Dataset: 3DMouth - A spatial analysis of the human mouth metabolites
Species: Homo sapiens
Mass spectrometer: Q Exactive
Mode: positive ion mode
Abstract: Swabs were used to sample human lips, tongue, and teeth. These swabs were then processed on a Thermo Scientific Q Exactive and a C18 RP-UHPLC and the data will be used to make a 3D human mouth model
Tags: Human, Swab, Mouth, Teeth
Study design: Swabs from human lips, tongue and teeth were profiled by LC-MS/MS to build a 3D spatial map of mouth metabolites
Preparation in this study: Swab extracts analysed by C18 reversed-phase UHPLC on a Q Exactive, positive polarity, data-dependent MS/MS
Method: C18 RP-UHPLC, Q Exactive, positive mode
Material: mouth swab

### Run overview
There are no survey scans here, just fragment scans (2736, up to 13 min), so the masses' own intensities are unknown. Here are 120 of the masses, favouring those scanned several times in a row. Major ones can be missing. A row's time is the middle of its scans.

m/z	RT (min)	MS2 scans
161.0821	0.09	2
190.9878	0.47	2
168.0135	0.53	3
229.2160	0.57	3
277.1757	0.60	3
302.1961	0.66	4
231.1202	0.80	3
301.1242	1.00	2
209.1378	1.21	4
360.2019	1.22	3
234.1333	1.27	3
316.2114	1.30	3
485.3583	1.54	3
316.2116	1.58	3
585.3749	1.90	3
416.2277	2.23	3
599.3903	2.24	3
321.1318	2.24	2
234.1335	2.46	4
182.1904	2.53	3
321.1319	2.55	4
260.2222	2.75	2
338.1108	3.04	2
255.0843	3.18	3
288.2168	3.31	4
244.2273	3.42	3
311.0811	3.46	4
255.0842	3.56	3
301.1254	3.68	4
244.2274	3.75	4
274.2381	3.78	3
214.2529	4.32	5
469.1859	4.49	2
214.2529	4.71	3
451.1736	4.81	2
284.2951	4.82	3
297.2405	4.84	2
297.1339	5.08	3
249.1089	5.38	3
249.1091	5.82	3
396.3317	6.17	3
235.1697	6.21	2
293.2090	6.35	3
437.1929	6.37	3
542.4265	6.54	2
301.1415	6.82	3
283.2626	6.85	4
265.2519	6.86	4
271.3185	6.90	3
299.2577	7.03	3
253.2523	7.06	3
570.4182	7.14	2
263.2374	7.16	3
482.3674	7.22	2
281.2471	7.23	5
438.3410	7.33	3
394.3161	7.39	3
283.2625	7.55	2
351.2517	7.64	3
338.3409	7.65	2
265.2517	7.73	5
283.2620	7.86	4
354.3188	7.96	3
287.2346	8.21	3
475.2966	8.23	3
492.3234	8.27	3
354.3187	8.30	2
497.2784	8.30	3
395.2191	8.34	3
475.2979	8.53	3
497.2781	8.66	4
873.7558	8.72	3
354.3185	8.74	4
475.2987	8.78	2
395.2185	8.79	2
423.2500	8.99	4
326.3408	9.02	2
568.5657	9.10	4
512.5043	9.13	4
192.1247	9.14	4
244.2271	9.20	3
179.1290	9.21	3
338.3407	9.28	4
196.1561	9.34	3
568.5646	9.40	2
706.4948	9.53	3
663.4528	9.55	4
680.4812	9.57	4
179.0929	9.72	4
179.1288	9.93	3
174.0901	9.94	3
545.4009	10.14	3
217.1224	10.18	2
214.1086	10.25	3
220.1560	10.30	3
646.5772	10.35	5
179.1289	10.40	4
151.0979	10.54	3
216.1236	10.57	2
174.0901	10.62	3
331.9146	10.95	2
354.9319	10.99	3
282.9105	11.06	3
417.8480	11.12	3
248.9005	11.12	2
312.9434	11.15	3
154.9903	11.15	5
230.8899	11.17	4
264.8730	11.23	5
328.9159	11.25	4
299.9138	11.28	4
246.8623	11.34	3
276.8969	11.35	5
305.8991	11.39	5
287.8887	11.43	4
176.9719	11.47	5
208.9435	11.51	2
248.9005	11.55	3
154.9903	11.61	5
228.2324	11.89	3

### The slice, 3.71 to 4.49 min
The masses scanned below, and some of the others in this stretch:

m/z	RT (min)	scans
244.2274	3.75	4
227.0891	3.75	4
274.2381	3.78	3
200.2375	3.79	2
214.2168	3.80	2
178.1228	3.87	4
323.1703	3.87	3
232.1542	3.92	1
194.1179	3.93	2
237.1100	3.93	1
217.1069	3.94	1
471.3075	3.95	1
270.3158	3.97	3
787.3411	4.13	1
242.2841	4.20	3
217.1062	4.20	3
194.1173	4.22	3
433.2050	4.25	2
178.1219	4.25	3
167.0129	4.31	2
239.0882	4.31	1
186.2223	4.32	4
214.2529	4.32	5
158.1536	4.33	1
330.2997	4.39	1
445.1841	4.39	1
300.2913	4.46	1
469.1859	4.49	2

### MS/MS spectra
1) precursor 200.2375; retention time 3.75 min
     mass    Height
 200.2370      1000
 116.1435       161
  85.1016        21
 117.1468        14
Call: Ion formula C13H30N+; adduct and structure open. Estimated probability 1.00. Class: Organonitrogen compounds.
Annotated peaks: 200.2370 C13H30N+ (precursor); 116.1435 C7H18N+ (loss of C6H12); 85.1016 C6H13+ (loss of C7H17N)

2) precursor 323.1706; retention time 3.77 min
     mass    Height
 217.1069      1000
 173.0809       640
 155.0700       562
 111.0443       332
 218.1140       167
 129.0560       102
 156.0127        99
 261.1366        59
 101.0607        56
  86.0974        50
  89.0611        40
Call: Ion formula C14H27O8+; adduct and structure open. Estimated probability 0.98. Class: Fatty Acyls.
Annotated peaks: 261.1366 C12H21O6+ (loss of C2H6O2); 217.1069 C10H17O5+ (loss of C4H10O3); 173.0809 C8H13O4+ (loss of C6H14O4); 155.0700 C8H11O3+; 129.0560 C6H9O3+ (loss of C8H18O5); 111.0443 C6H7O2+; 101.0607 C5H9O2+; 89.0611 C4H9O2+

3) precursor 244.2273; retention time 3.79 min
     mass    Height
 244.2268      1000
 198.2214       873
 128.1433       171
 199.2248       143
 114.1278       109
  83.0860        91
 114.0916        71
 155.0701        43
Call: Ion C14H30NO2+, likely [M+H]+ of C14H29NO2; structure open. Estimated probability 0.99. Class: Carboxylic acids and derivatives.
Annotated peaks: 244.2268 C14H30NO2+ (precursor); 198.2214 C13H28N+ (loss of CH2O2); 128.1433 C8H18N+ (loss of C6H12O2); 114.1278 C7H16N+ (loss of C7H14O2); 114.0916 C6H12NO+ (loss of C8H18O); 83.0860 C6H11+ (loss of C8H19NO2)

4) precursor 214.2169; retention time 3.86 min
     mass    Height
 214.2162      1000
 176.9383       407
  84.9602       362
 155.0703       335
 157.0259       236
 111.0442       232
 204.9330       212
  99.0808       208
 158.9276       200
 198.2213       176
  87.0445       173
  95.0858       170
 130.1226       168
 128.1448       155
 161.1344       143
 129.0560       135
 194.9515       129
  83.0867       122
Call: Ion C13H28NO+, likely [M+H]+ of C13H27NO; structure open. Some main peaks are unassigned, so the spectrum may be mixed.

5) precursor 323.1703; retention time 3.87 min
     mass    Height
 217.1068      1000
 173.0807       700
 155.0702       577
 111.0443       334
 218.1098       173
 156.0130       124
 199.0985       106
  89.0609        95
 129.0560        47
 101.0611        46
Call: Ion formula C14H27O8+; adduct and structure open. Estimated probability 0.98.
Annotated peaks: 217.1068 C10H17O5+ (loss of C4H10O3); 173.0807 C8H13O4+ (loss of C6H14O4); 155.0702 C8H11O3+; 129.0560 C6H9O3+ (loss of C8H18O5); 111.0443 C6H7O2+; 101.0611 C5H9O2+; 89.0609 C4H9O2+

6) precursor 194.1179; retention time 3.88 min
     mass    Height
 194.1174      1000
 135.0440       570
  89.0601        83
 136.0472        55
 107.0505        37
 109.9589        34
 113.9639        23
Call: Ion formula C11H16NO2+; adduct and structure open. Estimated probability 0.99.
Annotated peaks: 194.1174 C11H16NO2+ (precursor); 135.0440 C8H7O2+ (loss of C3H9N); 107.0505 C7H7O+ (loss of C4H9NO)

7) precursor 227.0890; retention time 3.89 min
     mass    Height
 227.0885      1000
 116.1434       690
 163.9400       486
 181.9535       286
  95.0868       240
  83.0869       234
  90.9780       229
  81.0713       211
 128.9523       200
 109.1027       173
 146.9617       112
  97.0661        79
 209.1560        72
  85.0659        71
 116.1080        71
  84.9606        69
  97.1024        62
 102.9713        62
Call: By mass alone: 97.1024 C7H13+, 95.0868 C7H11+, 83.0869 C6H11+, 81.0713 C6H9+. No formula scored well. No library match.

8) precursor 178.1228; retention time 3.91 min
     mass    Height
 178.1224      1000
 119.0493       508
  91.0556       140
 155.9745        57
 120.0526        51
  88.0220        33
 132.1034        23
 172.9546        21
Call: Ion formula C11H16NO+; adduct and structure open. Estimated probability 1.00.
Annotated peaks: 178.1224 C11H16NO+ (precursor); 119.0493 C8H7O+ (loss of C3H9N); 91.0556 C7H7+ (loss of C4H9NO)

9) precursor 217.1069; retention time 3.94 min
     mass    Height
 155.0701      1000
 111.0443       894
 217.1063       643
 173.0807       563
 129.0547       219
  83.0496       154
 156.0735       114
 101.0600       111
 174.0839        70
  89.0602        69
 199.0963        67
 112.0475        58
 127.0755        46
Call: Ion formula C10H17O5+; adduct and structure open. Estimated probability 0.99.
Annotated peaks: 217.1063 C10H17O5+ (precursor); 199.0963 C10H15O4+ (loss of H2O); 173.0807 C8H13O4+ (loss of C2H4O); 155.0701 C8H11O3+ (loss of C2H6O2); 129.0547 C6H9O3+ (loss of C4H8O2); 127.0755 C7H11O2+ (loss of C3H6O3); 111.0443 C6H7O2+ (loss of C4H10O3); 101.0600 C5H9O2+ (loss of C5H8O3); 89.0602 C4H9O2+ (loss of C6H8O3); 83.0496 C5H7O+ (loss of C5H10O4)

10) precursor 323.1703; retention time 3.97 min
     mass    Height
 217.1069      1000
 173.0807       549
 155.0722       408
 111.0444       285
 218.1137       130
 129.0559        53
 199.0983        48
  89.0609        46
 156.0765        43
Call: Ion formula C14H27O8+; adduct and structure open. Estimated probability 0.98. Class: Fatty Acyls.
Annotated peaks: 217.1069 C10H17O5+ (loss of C4H10O3); 173.0807 C8H13O4+ (loss of C6H14O4); 155.0722 C8H11O3+; 129.0559 C6H9O3+ (loss of C8H18O5); 111.0444 C6H7O2+; 89.0609 C4H9O2+

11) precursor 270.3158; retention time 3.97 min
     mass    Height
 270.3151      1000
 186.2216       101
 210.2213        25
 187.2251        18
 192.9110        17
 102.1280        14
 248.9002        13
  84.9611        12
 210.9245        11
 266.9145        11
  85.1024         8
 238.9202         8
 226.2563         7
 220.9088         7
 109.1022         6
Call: Ion formula C18H40N+; adduct and structure open. Estimated probability 0.96. Class: Organonitrogen compounds.
Annotated peaks: 270.3151 C18H40N+ (precursor); 186.2216 C12H28N+ (loss of C6H12); 102.1280 C6H16N+ (loss of C12H24); 85.1024 C6H13+ (loss of C12H27N)

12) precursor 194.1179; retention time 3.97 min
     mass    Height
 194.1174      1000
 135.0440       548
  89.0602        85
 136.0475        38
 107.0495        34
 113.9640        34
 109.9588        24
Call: Ion formula C11H16NO2+; adduct and structure open. Estimated probability 0.99.
Annotated peaks: 194.1174 C11H16NO2+ (precursor); 135.0440 C8H7O2+ (loss of C3H9N); 107.0495 C7H7O+ (loss of C4H9NO)

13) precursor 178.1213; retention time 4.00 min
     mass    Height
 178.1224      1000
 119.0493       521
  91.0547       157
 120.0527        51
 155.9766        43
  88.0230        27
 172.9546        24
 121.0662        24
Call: Ion formula C11H16NO+; adduct and structure open. Estimated probability 1.00.
Annotated peaks: 178.1224 C11H16NO+ (precursor); 121.0662 C8H9O+ (loss of C3H7N); 119.0493 C8H7O+ (loss of C3H9N); 91.0547 C7H7+ (loss of C4H9NO)

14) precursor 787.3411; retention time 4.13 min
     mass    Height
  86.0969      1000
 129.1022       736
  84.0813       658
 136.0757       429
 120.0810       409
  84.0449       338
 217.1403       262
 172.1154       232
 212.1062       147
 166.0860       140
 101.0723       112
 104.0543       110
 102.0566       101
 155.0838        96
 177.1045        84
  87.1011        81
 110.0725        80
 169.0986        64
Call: By mass alone: 102.0566 C4H8NO2+, 101.0723 C4H9N2O+, 86.0969 C5H12N+, 84.0813 C5H10N+. No formula scored well. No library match.

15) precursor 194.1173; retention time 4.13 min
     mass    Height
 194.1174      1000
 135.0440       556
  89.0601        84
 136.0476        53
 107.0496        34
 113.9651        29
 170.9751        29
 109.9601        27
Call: Ion formula C11H16NO2+; adduct and structure open. Estimated probability 0.99.
Annotated peaks: 194.1174 C11H16NO2+ (precursor); 135.0440 C8H7O2+ (loss of C3H9N); 107.0496 C7H7O+ (loss of C4H9NO)

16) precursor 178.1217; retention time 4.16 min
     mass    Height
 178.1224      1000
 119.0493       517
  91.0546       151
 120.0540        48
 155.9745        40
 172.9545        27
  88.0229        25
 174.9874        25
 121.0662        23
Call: Ion formula C11H16NO+; adduct and structure open. Estimated probability 1.00.
Annotated peaks: 178.1224 C11H16NO+ (precursor); 121.0662 C8H9O+ (loss of C3H7N); 119.0493 C8H7O+ (loss of C3H9N); 91.0546 C7H7+ (loss of C4H9NO)

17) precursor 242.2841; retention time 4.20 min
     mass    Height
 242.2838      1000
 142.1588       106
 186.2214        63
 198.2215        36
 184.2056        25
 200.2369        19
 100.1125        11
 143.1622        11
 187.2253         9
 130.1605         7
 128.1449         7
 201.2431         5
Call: C16H36N, [M]+: Tetrabutylammonium or an isomer (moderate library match). CCCC[N+](CCCC)(CCCC)CCCC.
Annotated peaks: 242.2838 C16H36N+ (precursor); 186.2214 C12H28N+ (loss of C4H8); 184.2056 C12H26N+ (loss of C4H10); 142.1588 C9H20N+ (loss of C7H16); 130.1605 C8H20N+ (loss of C8H16); 128.1449 C8H18N+ (loss of C8H18); 100.1125 C6H14N+ (loss of C10H22)

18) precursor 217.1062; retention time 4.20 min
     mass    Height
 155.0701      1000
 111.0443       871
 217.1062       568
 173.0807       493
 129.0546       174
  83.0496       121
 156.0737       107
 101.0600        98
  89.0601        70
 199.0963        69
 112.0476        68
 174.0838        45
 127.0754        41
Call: Ion formula C10H17O5+; adduct and structure open. Possibly formed in the source. Estimated probability 0.99.
Annotated peaks: 217.1062 C10H17O5+ (precursor); 199.0963 C10H15O4+ (loss of H2O); 173.0807 C8H13O4+ (loss of C2H4O); 155.0701 C8H11O3+ (loss of C2H6O2); 129.0546 C6H9O3+ (loss of C4H8O2); 127.0754 C7H11O2+ (loss of C3H6O3); 111.0443 C6H7O2+ (loss of C4H10O3); 101.0600 C5H9O2+ (loss of C5H8O3); 89.0601 C4H9O2+ (loss of C6H8O3); 83.0496 C5H7O+ (loss of C5H10O4)

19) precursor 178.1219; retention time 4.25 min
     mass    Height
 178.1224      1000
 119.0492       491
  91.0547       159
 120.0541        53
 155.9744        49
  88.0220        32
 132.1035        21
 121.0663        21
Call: Ion formula C11H16NO+; adduct and structure open. This scan alone may not settle the call. Estimated probability 0.96.
Annotated peaks: 178.1224 C11H16NO+ (precursor); 121.0663 C8H9O+ (loss of C3H7N); 119.0492 C8H7O+ (loss of C3H9N); 91.0547 C7H7+ (loss of C4H9NO)

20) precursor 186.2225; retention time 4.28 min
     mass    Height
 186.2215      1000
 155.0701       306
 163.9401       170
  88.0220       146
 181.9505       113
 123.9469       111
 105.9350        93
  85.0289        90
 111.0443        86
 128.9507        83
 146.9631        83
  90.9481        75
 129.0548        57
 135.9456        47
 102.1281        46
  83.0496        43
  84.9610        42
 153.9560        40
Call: Best ion formula, uncertain: C12H28N+. Possibly formed in the source.

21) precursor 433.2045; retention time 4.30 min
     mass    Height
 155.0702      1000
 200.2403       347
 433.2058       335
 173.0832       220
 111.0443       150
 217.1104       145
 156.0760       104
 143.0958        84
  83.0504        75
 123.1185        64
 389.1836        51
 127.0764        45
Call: Tentatively 1,4,7,14,17,20-hexaoxacyclohexacosane-8,13,21,26-tetrone, O=C1CCCCC(=O)OCCOCCOC(=O)CCCCC(=O)OCCOCCO1 or a related isomer (C20H32O10, [M+H]+). Estimated probability 0.52.
Candidates, with the chance of each: 1,4,7,14,17,20-hexaoxacyclohexacosane-8,13,21,26-tetrone, O=C1CCCCC(=O)OCCOCCOC(=O)CCCCC(=O)OCCOCCO1 as [M+H]+: 0.38; O=C(O)CCCCC(=O)OCCOCCOCCOCCOC(=O)CCCCC(=O)O as [M+H-H2O]+: 0.03; none of these: 0.59
Annotated peaks: 433.2058 C20H33O10+ (precursor); 389.1836 C18H29O9+ (loss of C2H4O); 173.0832 C8H13O4+; 155.0702 C8H11O3+; 127.0764 C7H11O2+; 123.1185 C9H15+; 111.0443 C6H7O2+; 83.0504 C5H7O+

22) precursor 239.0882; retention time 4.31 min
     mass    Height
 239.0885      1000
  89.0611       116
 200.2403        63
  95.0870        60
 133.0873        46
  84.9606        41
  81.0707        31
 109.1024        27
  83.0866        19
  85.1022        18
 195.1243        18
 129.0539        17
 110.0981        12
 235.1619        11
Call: Ion C10H16NaO5+, likely [M+Na]+ of C10H16O5; structure open. This scan alone may not settle the call. Estimated probability 0.71.
Annotated peaks: 239.0885 C10H16NaO5+ (precursor); 133.0873 C6H13O3+ (loss of C4H3NaO2); 109.1024 C8H13+ (loss of C2H3NaO5); 95.0870 C7H11+ (loss of C3H5NaO5); 89.0611 C4H9O2+ (loss of C6H7NaO3); 85.1022 C6H13+ (loss of C4H3NaO5); 83.0866 C6H11+ (loss of C4H5NaO5); 81.0707 C6H9+ (loss of C4H7NaO5)

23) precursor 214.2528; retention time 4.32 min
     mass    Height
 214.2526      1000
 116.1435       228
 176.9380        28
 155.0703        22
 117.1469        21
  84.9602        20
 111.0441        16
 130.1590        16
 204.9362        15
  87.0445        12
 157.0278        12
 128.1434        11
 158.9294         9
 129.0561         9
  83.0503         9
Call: Best ion formula, uncertain: C14H32N+. This scan alone may not settle the call. Estimated probability 0.83.
Annotated peaks: 214.2526 C14H32N+ (precursor); 130.1590 C8H20N+ (loss of C6H12); 128.1434 C8H18N+ (loss of C6H14); 116.1435 C7H18N+ (loss of C7H14)

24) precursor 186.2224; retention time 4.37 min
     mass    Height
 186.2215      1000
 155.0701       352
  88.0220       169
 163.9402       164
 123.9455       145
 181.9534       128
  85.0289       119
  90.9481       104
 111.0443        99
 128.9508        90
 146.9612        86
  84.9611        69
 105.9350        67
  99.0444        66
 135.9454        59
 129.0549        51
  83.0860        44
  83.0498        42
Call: No formula scored well. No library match.

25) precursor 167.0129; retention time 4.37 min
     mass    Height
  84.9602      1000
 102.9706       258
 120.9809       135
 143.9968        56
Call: Reads as inorganic or metal-containing ion. Estimated probability 0.80.

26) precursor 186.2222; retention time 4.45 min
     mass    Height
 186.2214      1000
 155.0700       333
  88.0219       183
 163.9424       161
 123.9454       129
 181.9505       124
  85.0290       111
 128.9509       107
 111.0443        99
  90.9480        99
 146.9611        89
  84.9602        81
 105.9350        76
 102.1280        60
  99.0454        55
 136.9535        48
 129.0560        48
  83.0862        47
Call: Best ion formula, uncertain: C12H28N+. Possibly formed in the source. Some main peaks are unassigned, so the spectrum may be mixed.

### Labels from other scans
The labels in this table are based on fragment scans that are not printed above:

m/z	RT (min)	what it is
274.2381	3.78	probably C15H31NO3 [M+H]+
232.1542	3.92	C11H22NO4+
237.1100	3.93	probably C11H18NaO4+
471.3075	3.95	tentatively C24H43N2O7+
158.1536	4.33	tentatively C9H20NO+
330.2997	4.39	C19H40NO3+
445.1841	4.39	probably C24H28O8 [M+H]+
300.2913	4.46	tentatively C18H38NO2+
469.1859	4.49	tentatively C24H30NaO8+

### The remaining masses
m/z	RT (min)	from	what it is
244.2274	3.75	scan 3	probably C14H29NO2 [M+H]+
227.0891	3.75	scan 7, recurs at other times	no label (perhaps background, or a peak's tail)
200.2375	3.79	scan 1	C13H30N+
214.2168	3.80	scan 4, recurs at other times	probably C13H27NO [M+H]+ (the spectrum may be mixed) (perhaps background, or a peak's tail)
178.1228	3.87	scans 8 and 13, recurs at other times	C11H16NO+ (perhaps background, or a peak's tail)
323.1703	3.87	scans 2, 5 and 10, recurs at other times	C14H27O8+ (perhaps background, or a peak's tail)
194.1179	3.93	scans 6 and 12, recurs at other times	C11H16NO2+ (perhaps background, or a peak's tail)
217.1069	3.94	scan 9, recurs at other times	C10H17O5+ (perhaps background, or a peak's tail)
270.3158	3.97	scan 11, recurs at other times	C18H40N+ (perhaps background, or a peak's tail)
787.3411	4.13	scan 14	no label
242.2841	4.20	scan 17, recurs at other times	tentatively Tetrabutylammonium or an isomer, C16H36N [M]+, usually a lab contaminant (perhaps background, or a peak's tail)
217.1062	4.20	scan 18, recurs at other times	C10H17O5+ (perhaps background, or a peak's tail)
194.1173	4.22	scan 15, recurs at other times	C11H16NO2+ (perhaps background, or a peak's tail)
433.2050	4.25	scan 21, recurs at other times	tentatively 1,4,7,14,17,20-hexaoxacyclohexacosane-8,13,21,26-tetrone or an isomer, C20H32O10 [M+H]+, usually a lab contaminant (perhaps background, or a peak's tail)
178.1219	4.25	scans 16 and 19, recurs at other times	C11H16NO+ (perhaps background, or a peak's tail)
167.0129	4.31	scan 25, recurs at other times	probably an inorganic or metal-containing ion (perhaps background, or a peak's tail)
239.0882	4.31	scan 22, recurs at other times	probably C10H16O5 [M+Na]+ (perhaps background, or a peak's tail)
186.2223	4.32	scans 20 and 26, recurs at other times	tentatively C12H28N+ (perhaps background, or a peak's tail)
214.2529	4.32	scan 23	tentatively C14H32N+